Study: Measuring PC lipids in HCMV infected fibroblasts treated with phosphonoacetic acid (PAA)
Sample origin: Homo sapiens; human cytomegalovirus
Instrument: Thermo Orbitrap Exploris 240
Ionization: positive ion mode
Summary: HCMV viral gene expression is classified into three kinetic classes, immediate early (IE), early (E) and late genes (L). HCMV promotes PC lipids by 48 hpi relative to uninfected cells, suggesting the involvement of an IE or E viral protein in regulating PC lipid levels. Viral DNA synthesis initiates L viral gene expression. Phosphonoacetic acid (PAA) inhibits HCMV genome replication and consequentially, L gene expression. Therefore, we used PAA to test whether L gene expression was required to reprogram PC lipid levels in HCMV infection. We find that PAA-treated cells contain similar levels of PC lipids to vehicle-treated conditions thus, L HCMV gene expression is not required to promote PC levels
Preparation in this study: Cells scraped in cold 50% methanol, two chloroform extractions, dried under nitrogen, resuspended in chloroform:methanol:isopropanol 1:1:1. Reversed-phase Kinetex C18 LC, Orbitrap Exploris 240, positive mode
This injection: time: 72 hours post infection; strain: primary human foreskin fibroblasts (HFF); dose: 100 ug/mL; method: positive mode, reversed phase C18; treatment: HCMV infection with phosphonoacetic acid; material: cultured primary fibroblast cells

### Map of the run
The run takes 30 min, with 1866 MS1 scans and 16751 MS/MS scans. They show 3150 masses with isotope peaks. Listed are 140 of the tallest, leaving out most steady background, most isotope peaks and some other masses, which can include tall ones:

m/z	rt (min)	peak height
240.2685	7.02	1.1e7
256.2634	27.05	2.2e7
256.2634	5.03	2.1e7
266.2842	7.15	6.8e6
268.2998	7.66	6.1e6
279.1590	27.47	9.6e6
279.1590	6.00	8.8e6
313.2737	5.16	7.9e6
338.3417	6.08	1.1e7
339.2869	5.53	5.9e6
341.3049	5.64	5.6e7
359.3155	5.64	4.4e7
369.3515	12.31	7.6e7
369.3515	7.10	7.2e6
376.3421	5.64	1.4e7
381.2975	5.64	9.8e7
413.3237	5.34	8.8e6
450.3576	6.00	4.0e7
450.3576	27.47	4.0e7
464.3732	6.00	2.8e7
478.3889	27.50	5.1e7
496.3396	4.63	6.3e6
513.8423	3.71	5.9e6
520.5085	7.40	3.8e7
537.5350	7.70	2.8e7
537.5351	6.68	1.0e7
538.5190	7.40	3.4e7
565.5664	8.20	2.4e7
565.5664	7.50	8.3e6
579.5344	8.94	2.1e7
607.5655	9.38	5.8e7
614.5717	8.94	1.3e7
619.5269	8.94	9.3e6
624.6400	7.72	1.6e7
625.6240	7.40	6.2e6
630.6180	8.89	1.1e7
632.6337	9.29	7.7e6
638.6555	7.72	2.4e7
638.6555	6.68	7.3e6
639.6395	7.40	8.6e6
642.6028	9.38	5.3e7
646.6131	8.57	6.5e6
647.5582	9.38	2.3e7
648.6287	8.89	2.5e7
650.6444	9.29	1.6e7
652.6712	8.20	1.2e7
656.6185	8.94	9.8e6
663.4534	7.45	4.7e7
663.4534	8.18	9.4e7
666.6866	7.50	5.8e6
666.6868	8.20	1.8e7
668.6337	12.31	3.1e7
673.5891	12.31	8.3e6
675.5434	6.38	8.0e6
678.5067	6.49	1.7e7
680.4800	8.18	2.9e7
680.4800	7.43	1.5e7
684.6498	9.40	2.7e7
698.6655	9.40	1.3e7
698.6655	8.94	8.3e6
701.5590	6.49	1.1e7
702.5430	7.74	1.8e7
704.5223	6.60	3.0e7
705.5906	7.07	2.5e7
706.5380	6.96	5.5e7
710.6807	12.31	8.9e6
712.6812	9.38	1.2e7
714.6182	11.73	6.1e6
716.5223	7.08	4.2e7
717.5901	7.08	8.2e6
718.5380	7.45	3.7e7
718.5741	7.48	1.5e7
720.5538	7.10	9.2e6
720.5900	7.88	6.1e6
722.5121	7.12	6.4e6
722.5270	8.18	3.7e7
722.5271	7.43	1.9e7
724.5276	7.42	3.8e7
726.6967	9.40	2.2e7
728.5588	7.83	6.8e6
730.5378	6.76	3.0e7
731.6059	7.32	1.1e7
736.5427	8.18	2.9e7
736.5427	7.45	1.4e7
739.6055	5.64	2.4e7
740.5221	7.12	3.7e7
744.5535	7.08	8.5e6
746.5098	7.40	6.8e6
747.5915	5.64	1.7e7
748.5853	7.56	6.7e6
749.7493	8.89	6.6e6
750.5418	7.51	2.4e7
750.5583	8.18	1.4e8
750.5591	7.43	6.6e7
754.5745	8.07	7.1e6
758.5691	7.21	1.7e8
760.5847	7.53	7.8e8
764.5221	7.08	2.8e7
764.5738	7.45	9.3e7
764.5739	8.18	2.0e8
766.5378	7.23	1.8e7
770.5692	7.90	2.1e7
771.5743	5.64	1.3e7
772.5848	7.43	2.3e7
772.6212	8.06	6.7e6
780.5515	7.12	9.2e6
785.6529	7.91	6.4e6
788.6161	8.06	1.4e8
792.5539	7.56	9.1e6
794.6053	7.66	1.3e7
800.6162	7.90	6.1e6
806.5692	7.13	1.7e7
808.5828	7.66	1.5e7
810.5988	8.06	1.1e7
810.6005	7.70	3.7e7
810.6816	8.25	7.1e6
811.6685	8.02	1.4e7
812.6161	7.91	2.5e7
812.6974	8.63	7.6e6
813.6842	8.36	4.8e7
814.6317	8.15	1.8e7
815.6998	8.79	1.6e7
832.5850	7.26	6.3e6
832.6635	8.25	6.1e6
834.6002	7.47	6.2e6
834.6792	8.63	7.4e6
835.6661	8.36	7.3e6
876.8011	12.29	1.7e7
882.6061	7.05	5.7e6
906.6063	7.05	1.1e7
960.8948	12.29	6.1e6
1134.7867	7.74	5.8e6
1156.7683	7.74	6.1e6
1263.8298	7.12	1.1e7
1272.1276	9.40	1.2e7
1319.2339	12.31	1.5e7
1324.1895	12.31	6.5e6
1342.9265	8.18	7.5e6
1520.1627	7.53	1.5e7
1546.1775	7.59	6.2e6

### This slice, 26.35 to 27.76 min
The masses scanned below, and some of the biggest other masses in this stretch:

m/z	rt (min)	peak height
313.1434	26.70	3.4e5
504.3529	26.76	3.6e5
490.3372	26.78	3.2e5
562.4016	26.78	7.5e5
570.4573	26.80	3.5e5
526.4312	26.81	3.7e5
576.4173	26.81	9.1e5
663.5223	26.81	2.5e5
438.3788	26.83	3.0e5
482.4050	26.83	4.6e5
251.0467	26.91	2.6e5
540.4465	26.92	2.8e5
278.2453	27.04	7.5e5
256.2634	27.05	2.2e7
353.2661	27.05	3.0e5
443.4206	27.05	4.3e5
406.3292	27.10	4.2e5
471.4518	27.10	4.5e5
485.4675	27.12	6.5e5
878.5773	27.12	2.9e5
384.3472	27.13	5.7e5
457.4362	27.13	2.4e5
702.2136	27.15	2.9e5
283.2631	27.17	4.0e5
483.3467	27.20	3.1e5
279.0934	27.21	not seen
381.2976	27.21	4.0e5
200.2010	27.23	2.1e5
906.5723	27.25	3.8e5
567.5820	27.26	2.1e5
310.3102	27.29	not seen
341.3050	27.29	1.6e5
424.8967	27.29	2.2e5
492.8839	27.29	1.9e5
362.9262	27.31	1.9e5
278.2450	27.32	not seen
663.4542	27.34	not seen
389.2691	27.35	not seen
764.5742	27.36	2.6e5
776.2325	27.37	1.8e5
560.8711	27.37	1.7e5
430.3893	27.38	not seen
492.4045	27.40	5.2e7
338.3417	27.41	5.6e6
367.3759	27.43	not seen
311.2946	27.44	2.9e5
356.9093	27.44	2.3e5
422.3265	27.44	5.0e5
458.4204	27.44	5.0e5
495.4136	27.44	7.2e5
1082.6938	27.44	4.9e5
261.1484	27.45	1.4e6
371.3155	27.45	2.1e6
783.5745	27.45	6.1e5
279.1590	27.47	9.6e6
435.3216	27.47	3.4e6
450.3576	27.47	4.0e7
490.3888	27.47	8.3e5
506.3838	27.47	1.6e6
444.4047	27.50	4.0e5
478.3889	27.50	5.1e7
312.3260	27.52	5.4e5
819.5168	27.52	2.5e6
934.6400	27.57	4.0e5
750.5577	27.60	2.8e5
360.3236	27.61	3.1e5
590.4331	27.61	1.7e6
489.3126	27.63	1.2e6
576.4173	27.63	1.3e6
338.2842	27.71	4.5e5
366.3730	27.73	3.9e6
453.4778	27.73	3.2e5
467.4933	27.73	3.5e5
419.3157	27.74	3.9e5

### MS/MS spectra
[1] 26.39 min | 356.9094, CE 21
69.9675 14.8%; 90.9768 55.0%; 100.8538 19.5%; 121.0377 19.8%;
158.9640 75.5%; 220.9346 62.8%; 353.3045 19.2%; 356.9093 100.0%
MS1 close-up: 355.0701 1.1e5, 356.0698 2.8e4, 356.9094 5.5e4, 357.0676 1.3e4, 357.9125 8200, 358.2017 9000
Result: Reads as inorganic or metal-containing ion.

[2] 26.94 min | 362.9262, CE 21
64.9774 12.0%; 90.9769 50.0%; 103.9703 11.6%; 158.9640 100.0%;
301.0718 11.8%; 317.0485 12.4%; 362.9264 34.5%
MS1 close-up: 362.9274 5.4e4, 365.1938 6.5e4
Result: Reads as salt cluster ion.

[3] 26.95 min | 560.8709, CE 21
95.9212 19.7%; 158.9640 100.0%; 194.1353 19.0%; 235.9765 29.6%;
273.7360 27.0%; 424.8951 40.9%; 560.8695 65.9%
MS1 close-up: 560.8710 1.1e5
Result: Reads as inorganic or metal-containing ion.

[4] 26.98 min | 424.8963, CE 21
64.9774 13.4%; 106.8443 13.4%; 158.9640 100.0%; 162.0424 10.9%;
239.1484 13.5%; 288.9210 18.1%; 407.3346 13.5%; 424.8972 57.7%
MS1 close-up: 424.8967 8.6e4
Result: Reads as inorganic or metal-containing ion. A better scan would help confirm this.

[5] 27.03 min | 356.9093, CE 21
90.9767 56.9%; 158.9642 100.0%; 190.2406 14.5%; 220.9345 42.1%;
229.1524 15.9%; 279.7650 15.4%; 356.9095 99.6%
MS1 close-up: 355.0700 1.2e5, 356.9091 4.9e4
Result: Reads as inorganic or metal-containing ion.

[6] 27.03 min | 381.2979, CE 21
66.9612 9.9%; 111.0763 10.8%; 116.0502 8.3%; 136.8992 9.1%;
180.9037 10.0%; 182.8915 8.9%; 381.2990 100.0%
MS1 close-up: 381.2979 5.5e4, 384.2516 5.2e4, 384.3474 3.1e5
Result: Tentative composition C21H42NaO4+. This ion alone may not settle the call.

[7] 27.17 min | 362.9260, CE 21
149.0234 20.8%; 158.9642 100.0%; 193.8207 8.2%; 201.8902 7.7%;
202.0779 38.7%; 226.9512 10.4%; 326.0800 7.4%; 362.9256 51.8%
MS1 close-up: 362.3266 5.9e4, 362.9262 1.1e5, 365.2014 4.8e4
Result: Reads as salt cluster ion.

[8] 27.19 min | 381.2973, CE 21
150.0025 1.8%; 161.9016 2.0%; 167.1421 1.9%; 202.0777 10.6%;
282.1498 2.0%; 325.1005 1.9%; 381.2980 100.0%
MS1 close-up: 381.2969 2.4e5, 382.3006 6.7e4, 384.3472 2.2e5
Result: The ion is C21H42NaO4+. This ion alone may not settle the call.

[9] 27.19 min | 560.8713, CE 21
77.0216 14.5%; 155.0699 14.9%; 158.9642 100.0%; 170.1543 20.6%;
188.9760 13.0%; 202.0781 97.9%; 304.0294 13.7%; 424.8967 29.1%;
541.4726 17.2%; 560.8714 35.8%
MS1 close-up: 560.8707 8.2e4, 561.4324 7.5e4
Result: Reads as inorganic or metal-containing ion. A better scan would help confirm this.

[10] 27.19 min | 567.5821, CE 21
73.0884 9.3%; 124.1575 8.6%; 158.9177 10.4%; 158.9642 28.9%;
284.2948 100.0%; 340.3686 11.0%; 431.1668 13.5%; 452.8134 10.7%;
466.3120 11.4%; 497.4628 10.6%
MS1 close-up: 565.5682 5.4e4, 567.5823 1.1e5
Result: Tentative composition C36H75N2O2+.
Peak assignments: 284.2948 C18H38NO+

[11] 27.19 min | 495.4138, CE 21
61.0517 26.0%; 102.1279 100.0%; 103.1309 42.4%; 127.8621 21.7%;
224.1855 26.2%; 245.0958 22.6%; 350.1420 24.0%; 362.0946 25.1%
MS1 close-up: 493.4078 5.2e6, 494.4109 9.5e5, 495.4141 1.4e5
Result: Tentative composition C29H55N2O4+. This ion alone may not settle the call.

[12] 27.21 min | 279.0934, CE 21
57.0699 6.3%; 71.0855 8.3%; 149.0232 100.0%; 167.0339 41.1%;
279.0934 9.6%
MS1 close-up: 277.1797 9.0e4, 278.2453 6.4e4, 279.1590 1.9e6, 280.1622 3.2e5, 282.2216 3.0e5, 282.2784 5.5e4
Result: Tentative composition C18H16OP+. The call may need more than this one scan. Much of the strong signal is not assigned to this ion.

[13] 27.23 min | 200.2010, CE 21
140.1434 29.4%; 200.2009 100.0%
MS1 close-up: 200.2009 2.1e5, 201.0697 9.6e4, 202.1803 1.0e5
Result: Likely formula C12H25NO ([M+H]+, ion C12H26NO+).
Peak assignments: 140.1434 C9H18N+ loss of C3H8O | 200.2009 precursor

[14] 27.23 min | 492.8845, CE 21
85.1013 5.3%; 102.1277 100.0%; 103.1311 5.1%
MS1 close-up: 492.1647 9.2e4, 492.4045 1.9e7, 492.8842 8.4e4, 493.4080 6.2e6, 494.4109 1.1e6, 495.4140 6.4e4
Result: Not annotated. The spectrum may be mixed.

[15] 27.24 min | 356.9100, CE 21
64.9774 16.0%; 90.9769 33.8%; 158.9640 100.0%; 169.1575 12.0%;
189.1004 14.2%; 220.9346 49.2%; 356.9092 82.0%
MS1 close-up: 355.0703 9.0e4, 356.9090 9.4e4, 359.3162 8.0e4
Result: Reads as inorganic or metal-containing ion.

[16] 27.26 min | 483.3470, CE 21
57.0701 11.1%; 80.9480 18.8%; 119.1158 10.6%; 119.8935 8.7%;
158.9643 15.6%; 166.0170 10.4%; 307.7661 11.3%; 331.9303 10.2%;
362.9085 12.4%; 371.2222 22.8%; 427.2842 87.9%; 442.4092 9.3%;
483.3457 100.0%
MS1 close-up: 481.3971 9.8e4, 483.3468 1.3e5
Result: Tentative composition C31H47O4+. A better scan would help confirm this.
Peak assignments: 57.0701 C4H9+ | 371.2222 C23H31O4+ | 427.2842 C27H39O4+ loss of C4H8 | 483.3457 precursor

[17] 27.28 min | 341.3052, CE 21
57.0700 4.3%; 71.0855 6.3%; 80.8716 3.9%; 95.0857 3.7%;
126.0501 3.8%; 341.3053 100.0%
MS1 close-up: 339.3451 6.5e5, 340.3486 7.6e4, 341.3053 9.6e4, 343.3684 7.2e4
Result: The ion is C21H41O3+.
Peak assignments: 57.0700 C4H9+ | 71.0855 C5H11+ | 95.0857 C7H11+ | 341.3053 precursor

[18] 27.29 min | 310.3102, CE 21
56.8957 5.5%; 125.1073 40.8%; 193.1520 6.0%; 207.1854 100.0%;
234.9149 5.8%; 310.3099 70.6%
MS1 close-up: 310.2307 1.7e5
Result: Tentative composition C20H40NO+.

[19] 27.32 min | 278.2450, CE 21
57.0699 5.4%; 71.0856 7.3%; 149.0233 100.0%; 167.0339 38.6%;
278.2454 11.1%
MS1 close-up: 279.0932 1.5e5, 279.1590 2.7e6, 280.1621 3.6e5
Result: Unassigned.

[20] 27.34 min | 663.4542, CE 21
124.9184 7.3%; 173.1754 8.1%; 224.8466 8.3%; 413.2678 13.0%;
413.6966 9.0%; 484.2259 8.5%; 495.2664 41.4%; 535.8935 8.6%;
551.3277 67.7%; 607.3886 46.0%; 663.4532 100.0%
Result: [M+H]+ of C42H63O4P; probably Tris(2,4-di-tert-butylphenyl)phosphate, CC(C)(C)c1ccc(OP(=O)(Oc2ccc(C(C)(C)C)cc2C(C)(C)C)Oc2ccc(C(C)(C)C)cc2C(C)(C)C)c(C(C)(C)C)c1 or a near isomer. Class: Organic phosphoric acids and derivatives.
Candidates for C42H63O4P [M+H]+, with the chance of each: 45% Tris(2,4-di-tert-butylphenyl)phosphate, CC(C)(C)c1ccc(OP(=O)(Oc2ccc(C(C)(C)C)cc2C(C)(C)C)Oc2ccc(C(C)(C)C)cc2C(C)(C)C)c(C(C)(C)C)c1 | 55% other
Peak assignments: 495.2664 C30H40O4P+ | 551.3277 C34H48O4P+ | 663.4532 precursor

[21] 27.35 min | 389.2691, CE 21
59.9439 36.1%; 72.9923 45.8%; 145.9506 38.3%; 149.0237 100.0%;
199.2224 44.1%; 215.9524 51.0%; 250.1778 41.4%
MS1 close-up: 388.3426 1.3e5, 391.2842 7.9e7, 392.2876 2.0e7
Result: The ion is C24H37O4+. A better scan would help confirm this. Much of the strong signal is not assigned to this ion.

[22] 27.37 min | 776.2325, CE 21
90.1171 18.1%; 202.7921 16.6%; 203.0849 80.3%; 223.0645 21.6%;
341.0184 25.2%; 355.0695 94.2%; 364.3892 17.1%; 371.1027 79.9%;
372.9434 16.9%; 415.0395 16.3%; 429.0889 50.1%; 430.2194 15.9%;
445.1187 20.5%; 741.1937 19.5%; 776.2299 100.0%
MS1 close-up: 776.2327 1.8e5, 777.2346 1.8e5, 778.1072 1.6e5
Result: Reads as siloxane background ion. A better scan would help confirm this.

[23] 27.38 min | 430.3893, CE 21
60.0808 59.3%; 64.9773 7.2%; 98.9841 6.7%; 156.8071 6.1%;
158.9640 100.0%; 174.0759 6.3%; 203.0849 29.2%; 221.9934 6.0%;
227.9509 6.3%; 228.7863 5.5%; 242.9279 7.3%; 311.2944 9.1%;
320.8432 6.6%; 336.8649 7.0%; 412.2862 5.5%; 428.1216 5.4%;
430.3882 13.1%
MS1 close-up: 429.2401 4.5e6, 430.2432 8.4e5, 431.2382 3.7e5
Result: Not annotated.

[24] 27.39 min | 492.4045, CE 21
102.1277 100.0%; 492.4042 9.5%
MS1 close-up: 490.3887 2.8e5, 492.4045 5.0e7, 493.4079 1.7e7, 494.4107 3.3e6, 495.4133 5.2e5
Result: Tentative composition C30H54NO4+.
Peak assignments: 102.1277 C6H16N+ | 492.4042 precursor

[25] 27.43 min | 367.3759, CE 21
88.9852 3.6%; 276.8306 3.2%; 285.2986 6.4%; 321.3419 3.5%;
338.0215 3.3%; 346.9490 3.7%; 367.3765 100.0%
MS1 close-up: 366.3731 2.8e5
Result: Tentative composition C24H48NO+. What was isolated is the M+1 isotope of that ion.

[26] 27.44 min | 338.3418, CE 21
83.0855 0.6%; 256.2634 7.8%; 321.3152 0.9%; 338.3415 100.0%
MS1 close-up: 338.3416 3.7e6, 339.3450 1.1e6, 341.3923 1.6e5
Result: Likely formula C22H43NO ([M+H]+, ion C22H44NO+).
Candidates for C22H43NO [M+H]+, with the chance of each: 11% N-cyclohexylhexadecanamide, CCCCCCCCCCCCCCCC(=O)NC1CCCCC1 | 89% other
Peak assignments: 83.0855 C6H11+ | 256.2634 C16H34NO+ loss of C6H10 | 321.3152 C22H41O+ loss of NH3 | 338.3415 precursor

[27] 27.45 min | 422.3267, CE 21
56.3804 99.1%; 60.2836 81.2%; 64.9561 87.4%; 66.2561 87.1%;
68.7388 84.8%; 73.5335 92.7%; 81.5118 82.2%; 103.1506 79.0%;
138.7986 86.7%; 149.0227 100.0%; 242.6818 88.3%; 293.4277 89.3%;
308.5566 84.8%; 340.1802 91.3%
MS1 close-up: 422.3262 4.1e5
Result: The ion is C25H44NO4+. A better scan would help confirm this. Much of the strong signal is not assigned to this ion.

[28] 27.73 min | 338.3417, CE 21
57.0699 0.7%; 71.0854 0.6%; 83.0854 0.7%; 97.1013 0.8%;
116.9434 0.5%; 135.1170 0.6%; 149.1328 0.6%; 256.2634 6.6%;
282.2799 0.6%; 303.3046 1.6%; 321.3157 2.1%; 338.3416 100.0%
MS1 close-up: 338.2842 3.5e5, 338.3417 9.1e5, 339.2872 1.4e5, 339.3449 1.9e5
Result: Likely formula C22H43NO ([M+H]+, ion C22H44NO+).
Candidates for C22H43NO [M+H]+, with the chance of each: 11% N-cyclohexylhexadecanamide, CCCCCCCCCCCCCCCC(=O)NC1CCCCC1 | 89% other
Peak assignments: 57.0699 C4H9+ | 71.0854 C5H11+ | 83.0854 C6H11+ | 97.1013 C7H13+ | 135.1170 C10H15+ | 149.1328 C11H17+ | 256.2634 C16H34NO+ loss of C6H10 | 282.2799 C18H36NO+ loss of C4H8 | 303.3046 C22H39+ loss of H2O + NH3 | 321.3157 C22H41O+ loss of NH3 | 338.3416 precursor

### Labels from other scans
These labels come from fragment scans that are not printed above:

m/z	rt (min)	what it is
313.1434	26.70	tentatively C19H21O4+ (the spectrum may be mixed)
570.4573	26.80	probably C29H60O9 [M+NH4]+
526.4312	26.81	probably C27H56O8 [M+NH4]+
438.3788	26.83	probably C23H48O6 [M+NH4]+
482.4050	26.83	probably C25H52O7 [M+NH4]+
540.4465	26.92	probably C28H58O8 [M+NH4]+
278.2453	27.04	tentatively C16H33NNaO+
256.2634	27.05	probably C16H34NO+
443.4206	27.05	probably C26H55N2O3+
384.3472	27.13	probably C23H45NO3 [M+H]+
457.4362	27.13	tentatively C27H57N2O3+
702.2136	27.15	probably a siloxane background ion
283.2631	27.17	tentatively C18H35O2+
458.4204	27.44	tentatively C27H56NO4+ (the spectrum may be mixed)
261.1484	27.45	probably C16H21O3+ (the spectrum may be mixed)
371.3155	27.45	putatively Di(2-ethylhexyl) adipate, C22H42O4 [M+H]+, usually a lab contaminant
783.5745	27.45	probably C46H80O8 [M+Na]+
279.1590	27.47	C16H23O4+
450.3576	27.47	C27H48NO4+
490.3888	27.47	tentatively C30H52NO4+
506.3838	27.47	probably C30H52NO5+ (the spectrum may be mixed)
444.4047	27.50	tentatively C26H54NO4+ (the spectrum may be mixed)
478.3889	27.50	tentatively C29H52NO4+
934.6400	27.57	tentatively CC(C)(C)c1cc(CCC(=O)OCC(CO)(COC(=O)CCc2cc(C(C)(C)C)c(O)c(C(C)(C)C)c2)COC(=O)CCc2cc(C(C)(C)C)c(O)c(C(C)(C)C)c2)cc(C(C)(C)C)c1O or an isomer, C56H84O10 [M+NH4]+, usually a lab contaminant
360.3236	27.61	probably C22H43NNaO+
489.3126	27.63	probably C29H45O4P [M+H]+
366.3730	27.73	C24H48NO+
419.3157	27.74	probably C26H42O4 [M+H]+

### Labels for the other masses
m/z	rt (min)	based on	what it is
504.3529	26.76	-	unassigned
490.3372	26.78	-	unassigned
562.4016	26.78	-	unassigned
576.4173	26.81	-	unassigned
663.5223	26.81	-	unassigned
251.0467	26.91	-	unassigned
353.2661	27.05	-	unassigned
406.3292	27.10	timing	probably [M+Na]+ of the molecule that gives 384.3472 (C23H45NO3)
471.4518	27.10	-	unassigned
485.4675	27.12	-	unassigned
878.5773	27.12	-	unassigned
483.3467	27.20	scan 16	tentatively C31H47O4+
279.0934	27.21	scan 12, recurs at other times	tentatively C18H16OP+ (the spectrum may be mixed) (not in the survey scan, so doubtful) (perhaps background, or a peak's tail)
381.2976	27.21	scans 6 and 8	tentatively C21H42NaO4+
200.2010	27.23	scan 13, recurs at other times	probably C12H25NO [M+H]+ (perhaps background, or a peak's tail)
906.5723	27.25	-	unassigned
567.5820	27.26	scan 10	tentatively C36H75N2O2+
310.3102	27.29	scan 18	tentatively C20H40NO+ (not in the survey scan, so doubtful)
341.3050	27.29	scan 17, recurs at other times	C21H41O3+ (perhaps background, or a peak's tail)
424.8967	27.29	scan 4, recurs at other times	probably an inorganic or metal-containing ion (perhaps background, or a peak's tail)
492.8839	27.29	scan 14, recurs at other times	unassigned (perhaps background, or a peak's tail)
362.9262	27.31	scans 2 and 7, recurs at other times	probably a salt cluster ion (perhaps background, or a peak's tail)
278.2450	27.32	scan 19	unassigned
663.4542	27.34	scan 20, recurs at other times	likely Tris(2,4-di-tert-butylphenyl)phosphate or an isomer, C42H63O4P [M+H]+, usually a lab contaminant (not in the survey scan, so doubtful) (perhaps background, or a peak's tail)
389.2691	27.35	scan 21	probably C24H37O4+ (the spectrum may be mixed) (not in the survey scan, so doubtful)
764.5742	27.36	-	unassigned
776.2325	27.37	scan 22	probably a siloxane background ion
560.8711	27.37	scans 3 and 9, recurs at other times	probably an inorganic or metal-containing ion (perhaps background, or a peak's tail)
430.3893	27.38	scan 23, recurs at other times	unassigned (perhaps background, or a peak's tail)
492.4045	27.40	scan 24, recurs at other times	tentatively C30H54NO4+ (perhaps background, or a peak's tail)
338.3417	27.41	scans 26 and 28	probably C22H43NO [M+H]+
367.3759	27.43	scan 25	perhaps an isotope peak of C24H48NO+ (not in the survey scan, so doubtful)
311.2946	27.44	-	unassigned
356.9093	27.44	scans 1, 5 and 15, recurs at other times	probably an inorganic or metal-containing ion (perhaps background, or a peak's tail)
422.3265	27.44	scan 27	probably C25H44NO4+ (the spectrum may be mixed)
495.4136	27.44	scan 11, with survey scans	probably an isotope peak of 493.4079, and not the ion that its scan alone suggests
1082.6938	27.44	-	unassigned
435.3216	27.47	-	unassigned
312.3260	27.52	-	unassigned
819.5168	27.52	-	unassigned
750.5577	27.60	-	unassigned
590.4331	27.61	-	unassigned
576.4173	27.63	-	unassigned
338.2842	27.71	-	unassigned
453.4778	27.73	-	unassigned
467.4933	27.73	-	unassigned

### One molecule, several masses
- At 27.13 min, 2 masses probably come from one molecule, C23H45NO3: 384.3472 [M+H]+ and 406.3292 [M+Na]+.